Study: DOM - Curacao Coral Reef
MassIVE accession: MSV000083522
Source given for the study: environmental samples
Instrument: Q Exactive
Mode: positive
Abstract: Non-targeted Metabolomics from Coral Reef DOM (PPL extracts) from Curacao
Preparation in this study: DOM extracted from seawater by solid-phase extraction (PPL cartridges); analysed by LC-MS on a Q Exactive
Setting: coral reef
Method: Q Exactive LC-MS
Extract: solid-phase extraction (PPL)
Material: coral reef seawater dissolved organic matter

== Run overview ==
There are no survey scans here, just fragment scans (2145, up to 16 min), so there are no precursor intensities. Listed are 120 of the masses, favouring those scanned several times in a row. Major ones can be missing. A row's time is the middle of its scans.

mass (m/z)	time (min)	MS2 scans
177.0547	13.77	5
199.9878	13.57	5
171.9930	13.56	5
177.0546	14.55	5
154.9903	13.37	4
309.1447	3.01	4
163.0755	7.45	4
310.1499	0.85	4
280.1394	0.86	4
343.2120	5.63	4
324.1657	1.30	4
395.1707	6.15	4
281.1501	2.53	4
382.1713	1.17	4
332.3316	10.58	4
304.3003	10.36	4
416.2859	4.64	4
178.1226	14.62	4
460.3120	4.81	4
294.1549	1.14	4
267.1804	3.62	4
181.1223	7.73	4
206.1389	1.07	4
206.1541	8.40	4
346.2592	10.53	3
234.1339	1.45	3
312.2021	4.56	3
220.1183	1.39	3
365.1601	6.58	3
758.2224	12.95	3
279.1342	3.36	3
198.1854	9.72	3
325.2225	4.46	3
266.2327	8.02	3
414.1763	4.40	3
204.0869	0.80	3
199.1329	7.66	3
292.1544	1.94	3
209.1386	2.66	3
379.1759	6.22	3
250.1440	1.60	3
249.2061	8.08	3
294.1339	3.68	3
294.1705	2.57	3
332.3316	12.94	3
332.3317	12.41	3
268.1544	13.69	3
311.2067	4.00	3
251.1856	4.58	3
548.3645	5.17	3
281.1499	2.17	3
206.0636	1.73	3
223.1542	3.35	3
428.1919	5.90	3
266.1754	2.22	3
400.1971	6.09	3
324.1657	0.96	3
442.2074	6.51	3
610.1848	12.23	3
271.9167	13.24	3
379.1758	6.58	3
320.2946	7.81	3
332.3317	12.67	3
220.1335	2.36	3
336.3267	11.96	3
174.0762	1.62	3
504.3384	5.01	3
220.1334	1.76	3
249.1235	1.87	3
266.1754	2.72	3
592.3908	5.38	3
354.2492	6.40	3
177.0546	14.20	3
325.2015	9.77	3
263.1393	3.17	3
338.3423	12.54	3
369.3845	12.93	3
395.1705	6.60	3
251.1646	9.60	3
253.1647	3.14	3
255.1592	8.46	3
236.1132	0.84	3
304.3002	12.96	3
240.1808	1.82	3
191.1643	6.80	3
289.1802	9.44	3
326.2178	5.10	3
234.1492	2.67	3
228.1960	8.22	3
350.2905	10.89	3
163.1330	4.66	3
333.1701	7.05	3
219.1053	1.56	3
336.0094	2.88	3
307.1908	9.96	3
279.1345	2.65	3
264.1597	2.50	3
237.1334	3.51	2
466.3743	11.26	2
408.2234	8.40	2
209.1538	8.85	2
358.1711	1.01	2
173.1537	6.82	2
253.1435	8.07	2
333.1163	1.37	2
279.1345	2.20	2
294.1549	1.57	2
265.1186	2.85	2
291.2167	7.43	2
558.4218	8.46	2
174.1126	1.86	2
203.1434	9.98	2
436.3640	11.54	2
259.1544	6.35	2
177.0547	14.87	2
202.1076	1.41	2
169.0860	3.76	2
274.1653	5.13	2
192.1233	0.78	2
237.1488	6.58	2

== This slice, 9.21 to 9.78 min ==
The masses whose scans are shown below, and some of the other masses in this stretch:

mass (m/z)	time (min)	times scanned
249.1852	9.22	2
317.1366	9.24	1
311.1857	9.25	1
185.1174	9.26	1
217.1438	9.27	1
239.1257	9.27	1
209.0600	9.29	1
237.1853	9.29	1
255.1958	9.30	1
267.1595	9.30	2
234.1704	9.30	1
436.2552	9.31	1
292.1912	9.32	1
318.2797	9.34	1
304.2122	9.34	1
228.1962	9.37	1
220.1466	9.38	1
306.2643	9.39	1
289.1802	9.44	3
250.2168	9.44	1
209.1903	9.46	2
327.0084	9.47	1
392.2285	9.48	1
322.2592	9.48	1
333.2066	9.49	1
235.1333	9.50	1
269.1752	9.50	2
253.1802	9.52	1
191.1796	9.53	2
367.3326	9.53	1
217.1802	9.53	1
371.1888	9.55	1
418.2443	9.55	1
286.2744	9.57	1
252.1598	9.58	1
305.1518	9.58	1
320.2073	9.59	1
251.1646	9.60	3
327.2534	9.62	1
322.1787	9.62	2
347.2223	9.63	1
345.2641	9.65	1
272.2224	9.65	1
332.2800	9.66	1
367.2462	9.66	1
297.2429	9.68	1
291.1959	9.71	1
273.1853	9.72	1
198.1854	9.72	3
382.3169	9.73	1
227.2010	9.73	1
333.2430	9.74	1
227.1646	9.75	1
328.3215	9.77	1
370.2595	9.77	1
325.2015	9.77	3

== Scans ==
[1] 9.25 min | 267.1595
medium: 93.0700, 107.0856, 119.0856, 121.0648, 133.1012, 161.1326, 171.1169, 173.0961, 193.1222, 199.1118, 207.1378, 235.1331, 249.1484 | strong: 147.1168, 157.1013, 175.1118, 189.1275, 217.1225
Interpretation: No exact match. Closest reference: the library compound, CC1C(=O)OC2C1CCC1(C)C(=O)C(=O)C(O)C(C)C21 ([M+H]+ 281.1384), shifted by -13.9793 (+H2 -O). (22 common, 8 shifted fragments) Ion C15H23O4+, neutral C15H22O4. Treat the relationship as a lead only.
Peak assignments: 249.1484: C15H21O3+ (loss of H2O); 235.1331: C14H19O3+ (loss of CH4O); 217.1225: C14H17O2+; 207.1378: C13H19O2+ (loss of C2H4O2); 199.1118: C14H15O+; 189.1275: C13H17O+ (loss of C2H6O3); 175.1118: C12H15O+ (loss of C3H8O3); 173.0961: C12H13O+; 171.1169: C13H15+; 161.1326: C12H17+ (loss of C3H6O4); 157.1013: C12H13+; 147.1168: C11H15+ (loss of C4H8O4); 133.1012: C10H13+ (loss of C5H10O4); 119.0856: C9H11+ (loss of C6H12O4); 107.0856: C8H11+ (loss of C7H12O4); 93.0700: C7H9+ (loss of C8H14O4)

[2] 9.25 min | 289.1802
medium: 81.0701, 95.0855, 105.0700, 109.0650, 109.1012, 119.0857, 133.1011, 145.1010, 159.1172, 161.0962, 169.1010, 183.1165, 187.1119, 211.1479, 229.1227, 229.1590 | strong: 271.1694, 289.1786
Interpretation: Composition C18H25O3+; not identified further.
Peak assignments: 289.1786: C18H25O3+ precursor; 271.1694: C18H23O2+ (loss of H2O); 229.1590: C16H21O+ (loss of C2H4O2); 229.1227: C15H17O2+ (loss of C3H8O); 211.1479: C16H19+ (loss of C2H6O3); 187.1119: C13H15O+ (loss of C5H10O2); 183.1165: C14H15+ (loss of C4H10O3); 169.1010: C13H13+ (loss of C5H12O3); 161.0962: C11H13O+ (loss of C7H12O2); 159.1172: C12H15+ (loss of C6H10O3); 145.1010: C11H13+ (loss of C7H12O3); 133.1011: C10H13+ (loss of C8H12O3); 119.0857: C9H11+ (loss of C9H14O3); 109.1012: C8H13+ (loss of C10H12O3); 109.0650: C7H9O+ (loss of C11H16O2); 105.0700: C8H9+ (loss of C10H16O3); 95.0855: C7H11+ (loss of C11H14O3); 81.0701: C6H9+

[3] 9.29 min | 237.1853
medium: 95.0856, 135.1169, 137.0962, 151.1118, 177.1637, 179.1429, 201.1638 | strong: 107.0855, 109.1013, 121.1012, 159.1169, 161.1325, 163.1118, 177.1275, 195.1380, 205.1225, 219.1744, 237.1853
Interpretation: Composition C15H25O2+; not identified further.
Peak assignments: 237.1853: C15H25O2+ precursor; 219.1744: C15H23O+ (loss of H2O); 201.1638: C15H21+ (loss of 2 H2O); 195.1380: C12H19O2+ (loss of C3H6); 179.1429: C12H19O+ (loss of C3H6O); 177.1637: C13H21+ (loss of C2H4O2); 177.1275: C12H17O+ (loss of C3H8O); 163.1118: C11H15O+ (loss of C4H10O); 161.1325: C12H17+ (loss of C3H8O2); 159.1169: C12H15+; 151.1118: C10H15O+ (loss of C5H10O); 137.0962: C9H13O+ (loss of C6H12O); 135.1169: C10H15+ (loss of C5H10O2); 121.1012: C9H13+ (loss of C6H12O2); 109.1013: C8H13+ (loss of C7H12O2); 107.0855: C8H11+ (loss of C7H14O2); 95.0856: C7H11+ (loss of C8H14O2)

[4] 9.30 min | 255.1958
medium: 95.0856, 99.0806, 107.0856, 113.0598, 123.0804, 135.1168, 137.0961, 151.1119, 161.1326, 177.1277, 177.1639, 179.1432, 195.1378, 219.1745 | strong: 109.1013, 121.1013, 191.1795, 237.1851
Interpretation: Composition C15H27O3+; not identified further.
Peak assignments: 237.1851: C15H25O2+ (loss of H2O); 219.1745: C15H23O+ (loss of 2 H2O); 195.1378: C12H19O2+ (loss of C3H8O); 191.1795: C14H23+ (loss of CH2O2 + H2O); 179.1432: C12H19O+ (loss of C3H8O2); 177.1639: C13H21+ (loss of C2H6O3); 177.1277: C12H17O+; 161.1326: C12H17+; 151.1119: C10H15O+ (loss of C5H12O2); 137.0961: C9H13O+ (loss of C6H14O2); 135.1168: C10H15+ (loss of C5H12O3); 123.0804: C8H11O+ (loss of C7H16O2); 121.1013: C9H13+ (loss of C6H14O3); 113.0598: C6H9O2+ (loss of C9H18O); 109.1013: C8H13+ (loss of C7H14O3); 107.0856: C8H11+ (loss of C7H16O3); 99.0806: C6H11O+ (loss of C9H16O2); 95.0856: C7H11+ (loss of C8H16O3)

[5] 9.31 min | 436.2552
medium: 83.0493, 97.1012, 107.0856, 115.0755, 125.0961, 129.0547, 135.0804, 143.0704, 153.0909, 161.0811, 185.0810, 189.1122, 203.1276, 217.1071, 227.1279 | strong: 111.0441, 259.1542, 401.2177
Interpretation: C20H38NO9+; most likely C20H34O9 as [M+NH4]+. No structure assigned.
Peak assignments: 401.2177: C20H33O8+ (loss of H2O + NH3); 259.1542: C13H23O5+ (loss of C7H15NO4); 227.1279: C12H19O4+; 217.1071: C10H17O5+; 203.1276: C10H19O4+; 189.1122: C9H17O4+; 185.0810: C9H13O4+; 161.0811: C7H13O4+; 153.0909: C9H13O2+; 143.0704: C7H11O3+; 135.0804: C9H11O+; 129.0547: C6H9O3+; 125.0961: C8H13O+; 115.0755: C6H11O2+; 111.0441: C6H7O2+; 107.0856: C8H11+; 97.1012: C7H13+; 83.0493: C5H7O+

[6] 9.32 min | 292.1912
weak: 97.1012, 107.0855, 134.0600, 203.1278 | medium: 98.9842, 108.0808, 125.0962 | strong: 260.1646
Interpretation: C17H26NO3+; most likely C17H25NO3 as [M+H]+. No structure assigned.
Possible structures for C17H25NO3 [M+H]+ (probability): 21% Cc1ccc(NC(=O)CCCCCCCCC(=O)O)cc1 (in silico); 79% other
Peak assignments: 260.1646: C16H22NO2+ (loss of CH4O); 134.0600: C8H8NO+ (loss of C9H18O2); 125.0962: C8H13O+ (loss of C9H13NO2); 108.0808: C7H10N+ (loss of C10H16O3); 107.0855: C8H11+ (loss of C9H15NO3); 97.1012: C7H13+ (loss of C10H13NO3)

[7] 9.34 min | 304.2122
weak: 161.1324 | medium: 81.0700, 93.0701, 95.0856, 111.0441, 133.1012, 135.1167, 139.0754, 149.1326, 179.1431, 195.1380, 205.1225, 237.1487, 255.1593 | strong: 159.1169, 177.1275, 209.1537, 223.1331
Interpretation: Composition C15H30NO5+; not identified further.
Peak assignments: 255.1593: C14H23O4+; 237.1487: C14H21O3+; 223.1331: C13H19O3+; 209.1537: C13H21O2+; 205.1225: C13H17O2+; 195.1380: C12H19O2+; 179.1431: C12H19O+; 177.1275: C12H17O+; 161.1324: C12H17+; 159.1169: C12H15+; 149.1326: C11H17+; 139.0754: C8H11O2+; 135.1167: C10H15+; 133.1012: C10H13+; 111.0441: C6H7O2+; 95.0856: C7H11+; 93.0701: C7H9+; 81.0700: C6H9+

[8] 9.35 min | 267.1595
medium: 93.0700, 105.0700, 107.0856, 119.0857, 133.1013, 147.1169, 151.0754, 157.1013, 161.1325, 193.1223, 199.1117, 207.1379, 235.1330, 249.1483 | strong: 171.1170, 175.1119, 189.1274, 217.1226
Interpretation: Composition C15H23O4+; not identified further.
Peak assignments: 249.1483: C15H21O3+ (loss of H2O); 235.1330: C14H19O3+ (loss of CH4O); 217.1226: C14H17O2+; 207.1379: C13H19O2+ (loss of C2H4O2); 199.1117: C14H15O+; 193.1223: C12H17O2+ (loss of C3H6O2); 189.1274: C13H17O+ (loss of C2H6O3); 175.1119: C12H15O+ (loss of C3H8O3); 171.1170: C13H15+; 161.1325: C12H17+ (loss of C3H6O4); 157.1013: C12H13+; 151.0754: C9H11O2+ (loss of C6H12O2); 147.1169: C11H15+ (loss of C4H8O4); 133.1013: C10H13+ (loss of C5H10O4); 119.0857: C9H11+ (loss of C6H12O4); 107.0856: C8H11+ (loss of C7H12O4); 105.0700: C8H9+ (loss of C7H14O4); 93.0700: C7H9+ (loss of C8H14O4)

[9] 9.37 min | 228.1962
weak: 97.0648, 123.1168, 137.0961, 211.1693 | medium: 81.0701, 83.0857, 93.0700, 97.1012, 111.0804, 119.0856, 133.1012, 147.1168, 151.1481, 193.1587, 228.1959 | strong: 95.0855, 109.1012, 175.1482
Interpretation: Composition C13H26NO2+; not identified further.
Peak assignments: 228.1959: C13H26NO2+ precursor; 211.1693: C13H23O2+ (loss of NH3); 193.1587: C13H21O+ (loss of H2O + NH3); 175.1482: C13H19+ (loss of 2 H2O + NH3); 151.1481: C11H19+ (loss of C2H7NO2); 147.1168: C11H15+; 133.1012: C10H13+; 123.1168: C9H15+ (loss of C4H11NO2); 119.0856: C9H11+; 111.0804: C7H11O+ (loss of C6H15NO); 109.1012: C8H13+ (loss of C5H13NO2); 97.1012: C7H13+ (loss of C6H13NO2); 97.0648: C6H9O+ (loss of C7H17NO); 95.0855: C7H11+ (loss of C6H15NO2); 93.0700: C7H9+; 83.0857: C6H11+ (loss of C7H15NO2); 81.0701: C6H9+ (loss of C7H17NO2)

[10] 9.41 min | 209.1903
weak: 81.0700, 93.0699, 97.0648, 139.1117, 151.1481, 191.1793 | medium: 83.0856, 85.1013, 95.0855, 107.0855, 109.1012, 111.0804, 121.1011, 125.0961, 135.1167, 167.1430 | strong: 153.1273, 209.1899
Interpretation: Composition C14H25O+; not identified further.
Peak assignments: 209.1899: C14H25O+ precursor; 191.1793: C14H23+ (loss of H2O); 167.1430: C11H19O+ (loss of C3H6); 153.1273: C10H17O+ (loss of C4H8); 151.1481: C11H19+ (loss of C3H6O); 139.1117: C9H15O+ (loss of C5H10); 135.1167: C10H15+ (loss of C4H10O); 125.0961: C8H13O+ (loss of C6H12); 121.1011: C9H13+ (loss of C5H12O); 111.0804: C7H11O+ (loss of C7H14); 109.1012: C8H13+ (loss of C6H12O); 107.0855: C8H11+ (loss of C6H14O); 97.0648: C6H9O+ (loss of C8H16); 95.0855: C7H11+ (loss of C7H14O); 93.0699: C7H9+ (loss of C7H16O); 85.1013: C6H13+ (loss of C8H12O); 83.0856: C6H11+ (loss of C8H14O); 81.0700: C6H9+ (loss of C8H16O)

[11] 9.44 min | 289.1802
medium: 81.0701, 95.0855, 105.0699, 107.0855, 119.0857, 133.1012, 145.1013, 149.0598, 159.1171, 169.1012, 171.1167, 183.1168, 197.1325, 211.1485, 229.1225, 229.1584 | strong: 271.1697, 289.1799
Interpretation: Composition C18H25O3+; not identified further.
Peak assignments: 289.1799: C18H25O3+ precursor; 271.1697: C18H23O2+ (loss of H2O); 229.1584: C16H21O+ (loss of C2H4O2); 229.1225: C15H17O2+ (loss of C3H8O); 211.1485: C16H19+ (loss of C2H6O3); 197.1325: C15H17+ (loss of C3H8O3); 183.1168: C14H15+ (loss of C4H10O3); 171.1167: C13H15+ (loss of C5H10O3); 169.1012: C13H13+ (loss of C5H12O3); 159.1171: C12H15+ (loss of C6H10O3); 149.0598: C9H9O2+ (loss of C9H16O); 145.1013: C11H13+ (loss of C7H12O3); 133.1012: C10H13+ (loss of C8H12O3); 119.0857: C9H11+ (loss of C9H14O3); 107.0855: C8H11+ (loss of C10H14O3); 105.0699: C8H9+ (loss of C10H16O3); 95.0855: C7H11+ (loss of C11H14O3); 81.0701: C6H9+

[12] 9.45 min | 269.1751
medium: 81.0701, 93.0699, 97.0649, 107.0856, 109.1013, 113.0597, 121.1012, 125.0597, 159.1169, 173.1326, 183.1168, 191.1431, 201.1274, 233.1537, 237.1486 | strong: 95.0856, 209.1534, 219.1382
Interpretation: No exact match. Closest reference: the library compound, CC(C(=O)O)=C1CCC2(C)CCC(=O)C(C)C2C1=O ([M+H]+ 265.1434), shifted by +4.0313 (+H4). 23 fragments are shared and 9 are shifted. Likely C15H24O4, observed as [M+H]+. The scaffold is a hypothesis.
Peak assignments: 237.1486: C14H21O3+ (loss of CH4O); 233.1537: C15H21O2+ (loss of 2 H2O); 219.1382: C14H19O2+; 209.1534: C13H21O2+ (loss of C2H4O2); 201.1274: C14H17O+; 191.1431: C13H19O+ (loss of C2H6O3); 183.1168: C14H15+; 173.1326: C13H17+; 159.1169: C12H15+; 121.1012: C9H13+ (loss of C6H12O4); 109.1013: C8H13+ (loss of C7H12O4); 107.0856: C8H11+ (loss of C7H14O4); 97.0649: C6H9O+ (loss of C9H16O3); 95.0856: C7H11+ (loss of C8H14O4); 93.0699: C7H9+ (loss of C8H16O4); 81.0701: C6H9+ (loss of C9H16O4)

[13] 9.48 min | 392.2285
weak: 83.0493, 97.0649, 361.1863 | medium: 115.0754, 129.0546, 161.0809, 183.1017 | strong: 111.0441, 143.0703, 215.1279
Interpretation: C18H34NO8+; most likely C18H30O8 as [M+NH4]+. No structure assigned.
Possible structures for C18H30O8 [M+NH4]+ (probability): 31% COC(=O)CCCCC(=O)OCCCCOC(=O)CCCCC(=O)OC; 69% other
Peak assignments: 361.1863: C17H29O8+ (loss of CH5N); 215.1279: C11H19O4+ (loss of C7H15NO4); 183.1017: C10H15O3+; 161.0809: C7H13O4+; 143.0703: C7H11O3+; 129.0546: C6H9O3+; 115.0754: C6H11O2+; 111.0441: C6H7O2+; 97.0649: C6H9O+; 83.0493: C5H7O+

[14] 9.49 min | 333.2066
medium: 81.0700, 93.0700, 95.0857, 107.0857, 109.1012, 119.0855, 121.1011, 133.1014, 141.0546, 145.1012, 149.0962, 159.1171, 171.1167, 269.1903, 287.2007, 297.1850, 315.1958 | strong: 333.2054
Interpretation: Composition C20H29O4+; not identified further.
Peak assignments: 333.2054: C20H29O4+ precursor; 315.1958: C20H27O3+ (loss of H2O); 297.1850: C20H25O2+ (loss of 2 H2O); 287.2007: C19H27O2+ (loss of CH2O2); 269.1903: C19H25O+ (loss of CH2O2 + H2O); 171.1167: C13H15+ (loss of C7H14O4); 159.1171: C12H15+ (loss of C8H14O4); 149.0962: C10H13O+ (loss of C10H16O3); 145.1012: C11H13+ (loss of C9H16O4); 141.0546: C7H9O3+ (loss of C13H20O); 133.1014: C10H13+; 121.1011: C9H13+; 119.0855: C9H11+; 109.1012: C8H13+; 107.0857: C8H11+; 95.0857: C7H11+; 93.0700: C7H9+; 81.0700: C6H9+

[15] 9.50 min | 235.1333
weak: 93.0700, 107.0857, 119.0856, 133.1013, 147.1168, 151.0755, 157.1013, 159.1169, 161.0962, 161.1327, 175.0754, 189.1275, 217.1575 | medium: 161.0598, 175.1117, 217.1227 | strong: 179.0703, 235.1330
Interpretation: C14H19O3+; most likely C14H18O3 as [M+H]+. No structure assigned.
Peak assignments: 235.1330: C14H19O3+ precursor; 217.1227: C14H17O2+ (loss of H2O); 189.1275: C13H17O+ (loss of CH2O2); 179.0703: C10H11O3+ (loss of C4H8); 175.1117: C12H15O+ (loss of C2H4O2); 175.0754: C11H11O2+ (loss of C3H8O); 161.1327: C12H17+ (loss of C2H2O3); 161.0962: C11H13O+ (loss of C3H6O2); 161.0598: C10H9O2+ (loss of C4H10O); 159.1169: C12H15+ (loss of C2H4O3); 157.1013: C12H13+ (loss of C2H6O3); 151.0755: C9H11O2+ (loss of C5H8O); 147.1168: C11H15+ (loss of C3H4O3); 133.1013: C10H13+ (loss of C4H6O3); 119.0856: C9H11+ (loss of C5H8O3); 107.0857: C8H11+ (loss of C6H8O3); 93.0700: C7H9+ (loss of C7H10O3)

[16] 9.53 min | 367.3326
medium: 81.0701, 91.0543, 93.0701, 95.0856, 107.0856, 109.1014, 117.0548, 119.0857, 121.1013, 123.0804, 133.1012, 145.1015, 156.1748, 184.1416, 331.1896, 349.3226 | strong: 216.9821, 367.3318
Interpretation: C22H43N2O2+; most likely C22H42N2O2 as [M+H]+. No structure assigned. A better scan would help confirm this.
Possible structures (probability): 8% O=C1CCCCCCCCCCC(=O)NCCCCCCCCCCN1 as [M+H]+ (in silico); 8% 1,13-diazacyclotetracosane-2,14-dione, O=C1CCCCCCCCCCNC(=O)CCCCCCCCCCN1 as [M+H]+; 3% 12-(10-aminodecylamino)-12-oxododecanoic acid, NCCCCCCCCCCNC(=O)CCCCCCCCCCC(=O)O as [M+H-H2O]+; 81% other
Peak assignments: 367.3318: C22H43N2O2+ precursor; 156.1748: C10H22N+; 145.1015: C11H13+; 133.1012: C10H13+; 123.0804: C8H11O+; 121.1013: C9H13+; 119.0857: C9H11+; 109.1014: C8H13+; 107.0856: C8H11+; 95.0856: C7H11+; 93.0701: C7H9+; 91.0543: C7H7+; 81.0701: C6H9+

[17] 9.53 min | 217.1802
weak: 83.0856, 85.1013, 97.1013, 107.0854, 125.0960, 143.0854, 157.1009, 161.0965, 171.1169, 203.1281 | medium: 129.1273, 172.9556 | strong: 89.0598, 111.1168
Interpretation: C12H25O3+; most likely C12H24O3 as [M+H]+. No structure assigned.
Peak assignments: 129.1273: C8H17O+ (loss of C4H8O2); 111.1168: C8H15+ (loss of C4H10O3); 107.0854: C8H11+; 97.1013: C7H13+ (loss of C5H12O3); 85.1013: C6H13+ (loss of C6H12O3); 83.0856: C6H11+ (loss of C6H14O3)

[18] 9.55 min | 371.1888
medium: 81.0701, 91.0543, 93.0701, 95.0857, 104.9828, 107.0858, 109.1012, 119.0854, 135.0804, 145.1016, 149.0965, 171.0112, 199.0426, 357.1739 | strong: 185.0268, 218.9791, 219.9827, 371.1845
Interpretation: Fragments with one fitting formula: 149.0965 C10H13O+, 145.1016 C11H13+, 135.0804 C9H11O+, 119.0854 C9H11+, 109.1012 C8H13+, 107.0858 C8H11+, 95.0857 C7H11+, 93.0701 C7H9+, 91.0543 C7H7+, 81.0701 C6H9+. No confident formula. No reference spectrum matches.

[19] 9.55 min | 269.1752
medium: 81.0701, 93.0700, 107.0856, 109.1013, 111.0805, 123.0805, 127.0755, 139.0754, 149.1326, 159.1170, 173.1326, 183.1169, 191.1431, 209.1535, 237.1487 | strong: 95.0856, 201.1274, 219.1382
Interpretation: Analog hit: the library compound | CC(C(=O)O)=C1CCC2(C)CCC(=O)C(C)C2C1=O | [M+H]+ | delta +4.0313 | +H4. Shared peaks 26, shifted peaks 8. That gives C15H24O4 ([M+H]+). The scaffold is a hypothesis.
Peak assignments: 237.1487: C14H21O3+ (loss of CH4O); 219.1382: C14H19O2+; 209.1535: C13H21O2+ (loss of C2H4O2); 201.1274: C14H17O+; 191.1431: C13H19O+ (loss of C2H6O3); 183.1169: C14H15+; 173.1326: C13H17+; 159.1170: C12H15+; 149.1326: C11H17+ (loss of C4H8O4); 123.0805: C8H11O+ (loss of C7H14O3); 111.0805: C7H11O+ (loss of C8H14O3); 109.1013: C8H13+ (loss of C7H12O4); 107.0856: C8H11+ (loss of C7H14O4); 95.0856: C7H11+ (loss of C8H14O4); 93.0700: C7H9+ (loss of C8H16O4); 81.0701: C6H9+ (loss of C9H16O4)

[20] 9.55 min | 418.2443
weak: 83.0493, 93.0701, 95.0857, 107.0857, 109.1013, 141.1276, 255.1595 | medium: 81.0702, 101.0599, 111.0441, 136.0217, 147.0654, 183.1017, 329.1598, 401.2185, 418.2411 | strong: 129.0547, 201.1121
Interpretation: Composition C20H36NO8+; not identified further.
Peak assignments: 418.2411: C20H36NO8+ precursor; 329.1598: C16H25O7+ (loss of C4H11NO); 255.1595: C14H23O4+ (loss of C6H13NO4); 201.1121: C10H17O4+; 183.1017: C10H15O3+; 147.0654: C6H11O4+; 141.1276: C9H17O+; 129.0547: C6H9O3+; 111.0441: C6H7O2+; 109.1013: C8H13+; 107.0857: C8H11+; 101.0599: C5H9O2+; 95.0857: C7H11+; 93.0701: C7H9+; 83.0493: C5H7O+; 81.0702: C6H9+

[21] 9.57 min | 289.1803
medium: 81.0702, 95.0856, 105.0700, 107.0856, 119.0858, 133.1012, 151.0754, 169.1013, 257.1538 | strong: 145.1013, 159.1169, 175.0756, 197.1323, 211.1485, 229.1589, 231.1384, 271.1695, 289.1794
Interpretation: Composition C18H25O3+; not identified further.
Peak assignments: 289.1794: C18H25O3+ precursor; 271.1695: C18H23O2+ (loss of H2O); 257.1538: C17H21O2+ (loss of CH4O); 231.1384: C15H19O2+ (loss of C3H6O); 229.1589: C16H21O+ (loss of C2H4O2); 211.1485: C16H19+ (loss of C2H6O3); 197.1323: C15H17+ (loss of C3H8O3); 175.0756: C11H11O2+ (loss of C7H14O); 169.1013: C13H13+ (loss of C5H12O3); 159.1169: C12H15+ (loss of C6H10O3); 151.0754: C9H11O2+ (loss of C9H14O); 145.1013: C11H13+ (loss of C7H12O3); 133.1012: C10H13+ (loss of C8H12O3); 119.0858: C9H11+ (loss of C9H14O3); 107.0856: C8H11+ (loss of C10H14O3); 105.0700: C8H9+ (loss of C10H16O3); 95.0856: C7H11+ (loss of C11H14O3); 81.0702: C6H9+

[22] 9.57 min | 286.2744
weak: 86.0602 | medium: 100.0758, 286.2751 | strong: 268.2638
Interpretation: C17H36NO2+; most likely C17H35NO2 as [M+H]+. No structure assigned.
Peak assignments: 286.2751: C17H36NO2+ precursor; 268.2638: C17H34NO+ (loss of H2O); 100.0758: C5H10NO+ (loss of C12H26O); 86.0602: C4H8NO+

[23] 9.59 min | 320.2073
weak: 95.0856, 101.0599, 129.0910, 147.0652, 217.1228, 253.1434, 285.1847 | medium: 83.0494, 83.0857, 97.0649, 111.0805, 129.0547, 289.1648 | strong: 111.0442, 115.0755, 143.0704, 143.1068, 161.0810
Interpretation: C15H30NO6+; most likely C15H26O6 as [M+NH4]+. No structure assigned.
Peak assignments: 289.1648: C14H25O6+ (loss of CH5N); 253.1434: C14H21O4+; 217.1228: C14H17O2+; 161.0810: C7H13O4+ (loss of C8H17NO2); 147.0652: C6H11O4+ (loss of C9H19NO2); 143.1068: C8H15O2+ (loss of C7H15NO4); 143.0704: C7H11O3+ (loss of C8H19NO3); 129.0910: C7H13O2+ (loss of C8H17NO4); 129.0547: C6H9O3+ (loss of C9H21NO3); 115.0755: C6H11O2+; 111.0805: C7H11O+; 111.0442: C6H7O2+; 101.0599: C5H9O2+; 97.0649: C6H9O+; 95.0856: C7H11+; 83.0857: C6H11+; 83.0494: C5H7O+

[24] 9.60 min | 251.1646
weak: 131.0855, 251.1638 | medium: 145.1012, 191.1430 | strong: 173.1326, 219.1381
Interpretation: Composition C15H23O3+; not identified further.
Peak assignments: 251.1638: C15H23O3+ precursor; 219.1381: C14H19O2+ (loss of CH4O); 191.1430: C13H19O+ (loss of C2H4O2); 173.1326: C13H17+ (loss of C2H6O3); 145.1012: C11H13+ (loss of C4H10O3); 131.0855: C10H11+ (loss of C5H12O3)

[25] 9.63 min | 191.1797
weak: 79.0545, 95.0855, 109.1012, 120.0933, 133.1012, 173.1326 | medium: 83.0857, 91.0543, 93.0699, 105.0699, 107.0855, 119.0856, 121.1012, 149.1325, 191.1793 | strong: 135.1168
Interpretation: Composition C14H23+; not identified further. May be an in-source fragment.
Peak assignments: 191.1793: C14H23+ precursor; 149.1325: C11H17+ (loss of C3H6); 135.1168: C10H15+ (loss of C4H8); 133.1012: C10H13+ (loss of C4H10); 121.1012: C9H13+ (loss of C5H10); 119.0856: C9H11+ (loss of C5H12); 109.1012: C8H13+ (loss of C6H10); 107.0855: C8H11+ (loss of C6H12); 105.0699: C8H9+ (loss of C6H14); 95.0855: C7H11+ (loss of C7H12); 93.0699: C7H9+ (loss of C7H14); 91.0543: C7H7+ (loss of C7H16); 83.0857: C6H11+ (loss of C8H12); 79.0545: C6H7+ (loss of C8H16)

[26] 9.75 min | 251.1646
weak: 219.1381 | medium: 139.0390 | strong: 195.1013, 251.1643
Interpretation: Composition C15H23O3+; not identified further. Class: Benzene and substituted derivatives.
Peak assignments: 251.1643: C15H23O3+ precursor; 219.1381: C14H19O2+ (loss of CH4O); 195.1013: C11H15O3+ (loss of C4H8); 139.0390: C7H7O3+ (loss of C8H16)

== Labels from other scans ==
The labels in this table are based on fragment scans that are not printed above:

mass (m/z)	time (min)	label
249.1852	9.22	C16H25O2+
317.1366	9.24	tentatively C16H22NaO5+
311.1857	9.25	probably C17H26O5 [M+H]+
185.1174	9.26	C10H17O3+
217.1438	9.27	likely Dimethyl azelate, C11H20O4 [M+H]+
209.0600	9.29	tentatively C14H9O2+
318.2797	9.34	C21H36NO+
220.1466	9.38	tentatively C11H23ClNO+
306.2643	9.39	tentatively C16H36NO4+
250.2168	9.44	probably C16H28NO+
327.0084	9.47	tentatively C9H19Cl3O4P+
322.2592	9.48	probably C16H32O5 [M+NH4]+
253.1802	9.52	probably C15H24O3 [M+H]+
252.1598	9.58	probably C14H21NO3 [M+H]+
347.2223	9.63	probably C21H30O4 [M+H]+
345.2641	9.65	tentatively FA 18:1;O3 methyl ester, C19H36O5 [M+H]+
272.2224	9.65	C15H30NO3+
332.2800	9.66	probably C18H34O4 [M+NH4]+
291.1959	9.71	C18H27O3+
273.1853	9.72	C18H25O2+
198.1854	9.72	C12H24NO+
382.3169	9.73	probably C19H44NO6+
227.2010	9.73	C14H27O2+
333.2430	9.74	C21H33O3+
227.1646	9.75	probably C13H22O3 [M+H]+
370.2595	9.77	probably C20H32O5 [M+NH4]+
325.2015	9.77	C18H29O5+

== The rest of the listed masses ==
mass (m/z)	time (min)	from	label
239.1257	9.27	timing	probably [M+Na]+ of the molecule that gives 217.1438 (likely Dimethyl azelate)
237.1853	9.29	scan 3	C15H25O2+
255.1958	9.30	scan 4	C15H27O3+
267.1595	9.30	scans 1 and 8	probably C15H22O4 [M+H]+
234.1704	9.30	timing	probably [M+NH4]+ of the molecule that gives 217.1438 (likely Dimethyl azelate)
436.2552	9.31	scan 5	probably C20H34O9 [M+NH4]+
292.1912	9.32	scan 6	probably C17H25NO3 [M+H]+
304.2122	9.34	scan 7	C15H30NO5+
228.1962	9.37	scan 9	C13H26NO2+
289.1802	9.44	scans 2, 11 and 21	C18H25O3+
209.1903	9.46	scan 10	C14H25O+
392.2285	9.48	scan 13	probably C18H30O8 [M+NH4]+
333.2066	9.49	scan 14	C20H29O4+
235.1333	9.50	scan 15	probably C14H18O3 [M+H]+
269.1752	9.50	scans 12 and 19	probably C15H24O4 [M+H]+
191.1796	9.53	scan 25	C14H23+
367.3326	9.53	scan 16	probably C22H42N2O2 [M+H]+
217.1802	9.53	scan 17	probably C12H24O3 [M+H]+
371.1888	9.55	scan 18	unknown
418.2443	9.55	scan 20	C20H36NO8+
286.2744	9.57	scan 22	probably C17H35NO2 [M+H]+
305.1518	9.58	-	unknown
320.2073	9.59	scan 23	probably C15H26O6 [M+NH4]+
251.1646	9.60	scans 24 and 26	C15H23O3+
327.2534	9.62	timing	probably [M+H-H2O]+ of the molecule that gives 345.2641 (tentatively FA 18:1;O3 methyl ester)
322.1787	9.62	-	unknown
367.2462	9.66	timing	probably [M+Na]+ of the molecule that gives 345.2641 (tentatively FA 18:1;O3 methyl ester)
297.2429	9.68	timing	probably [M+H-H2O]+ of the molecule that gives 332.2800 (C18H34O4)
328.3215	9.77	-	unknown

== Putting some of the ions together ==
- At 9.27 min, 3 masses probably come from one molecule, likely Dimethyl azelate (C11H20O4): 217.1438 [M+H]+, 239.1257 [M+Na]+ and 234.1704 [M+NH4]+.
- At 9.65 min, 3 masses probably come from one molecule, tentatively FA 18:1;O3 methyl ester (C19H36O5): 345.2641 [M+H]+, 367.2462 [M+Na]+ and 327.2534 [M+H-H2O]+.
- At 9.66 min, 2 masses probably come from one molecule, C18H34O4: 332.2800 [M+NH4]+ and 297.2429 [M+H-H2O]+.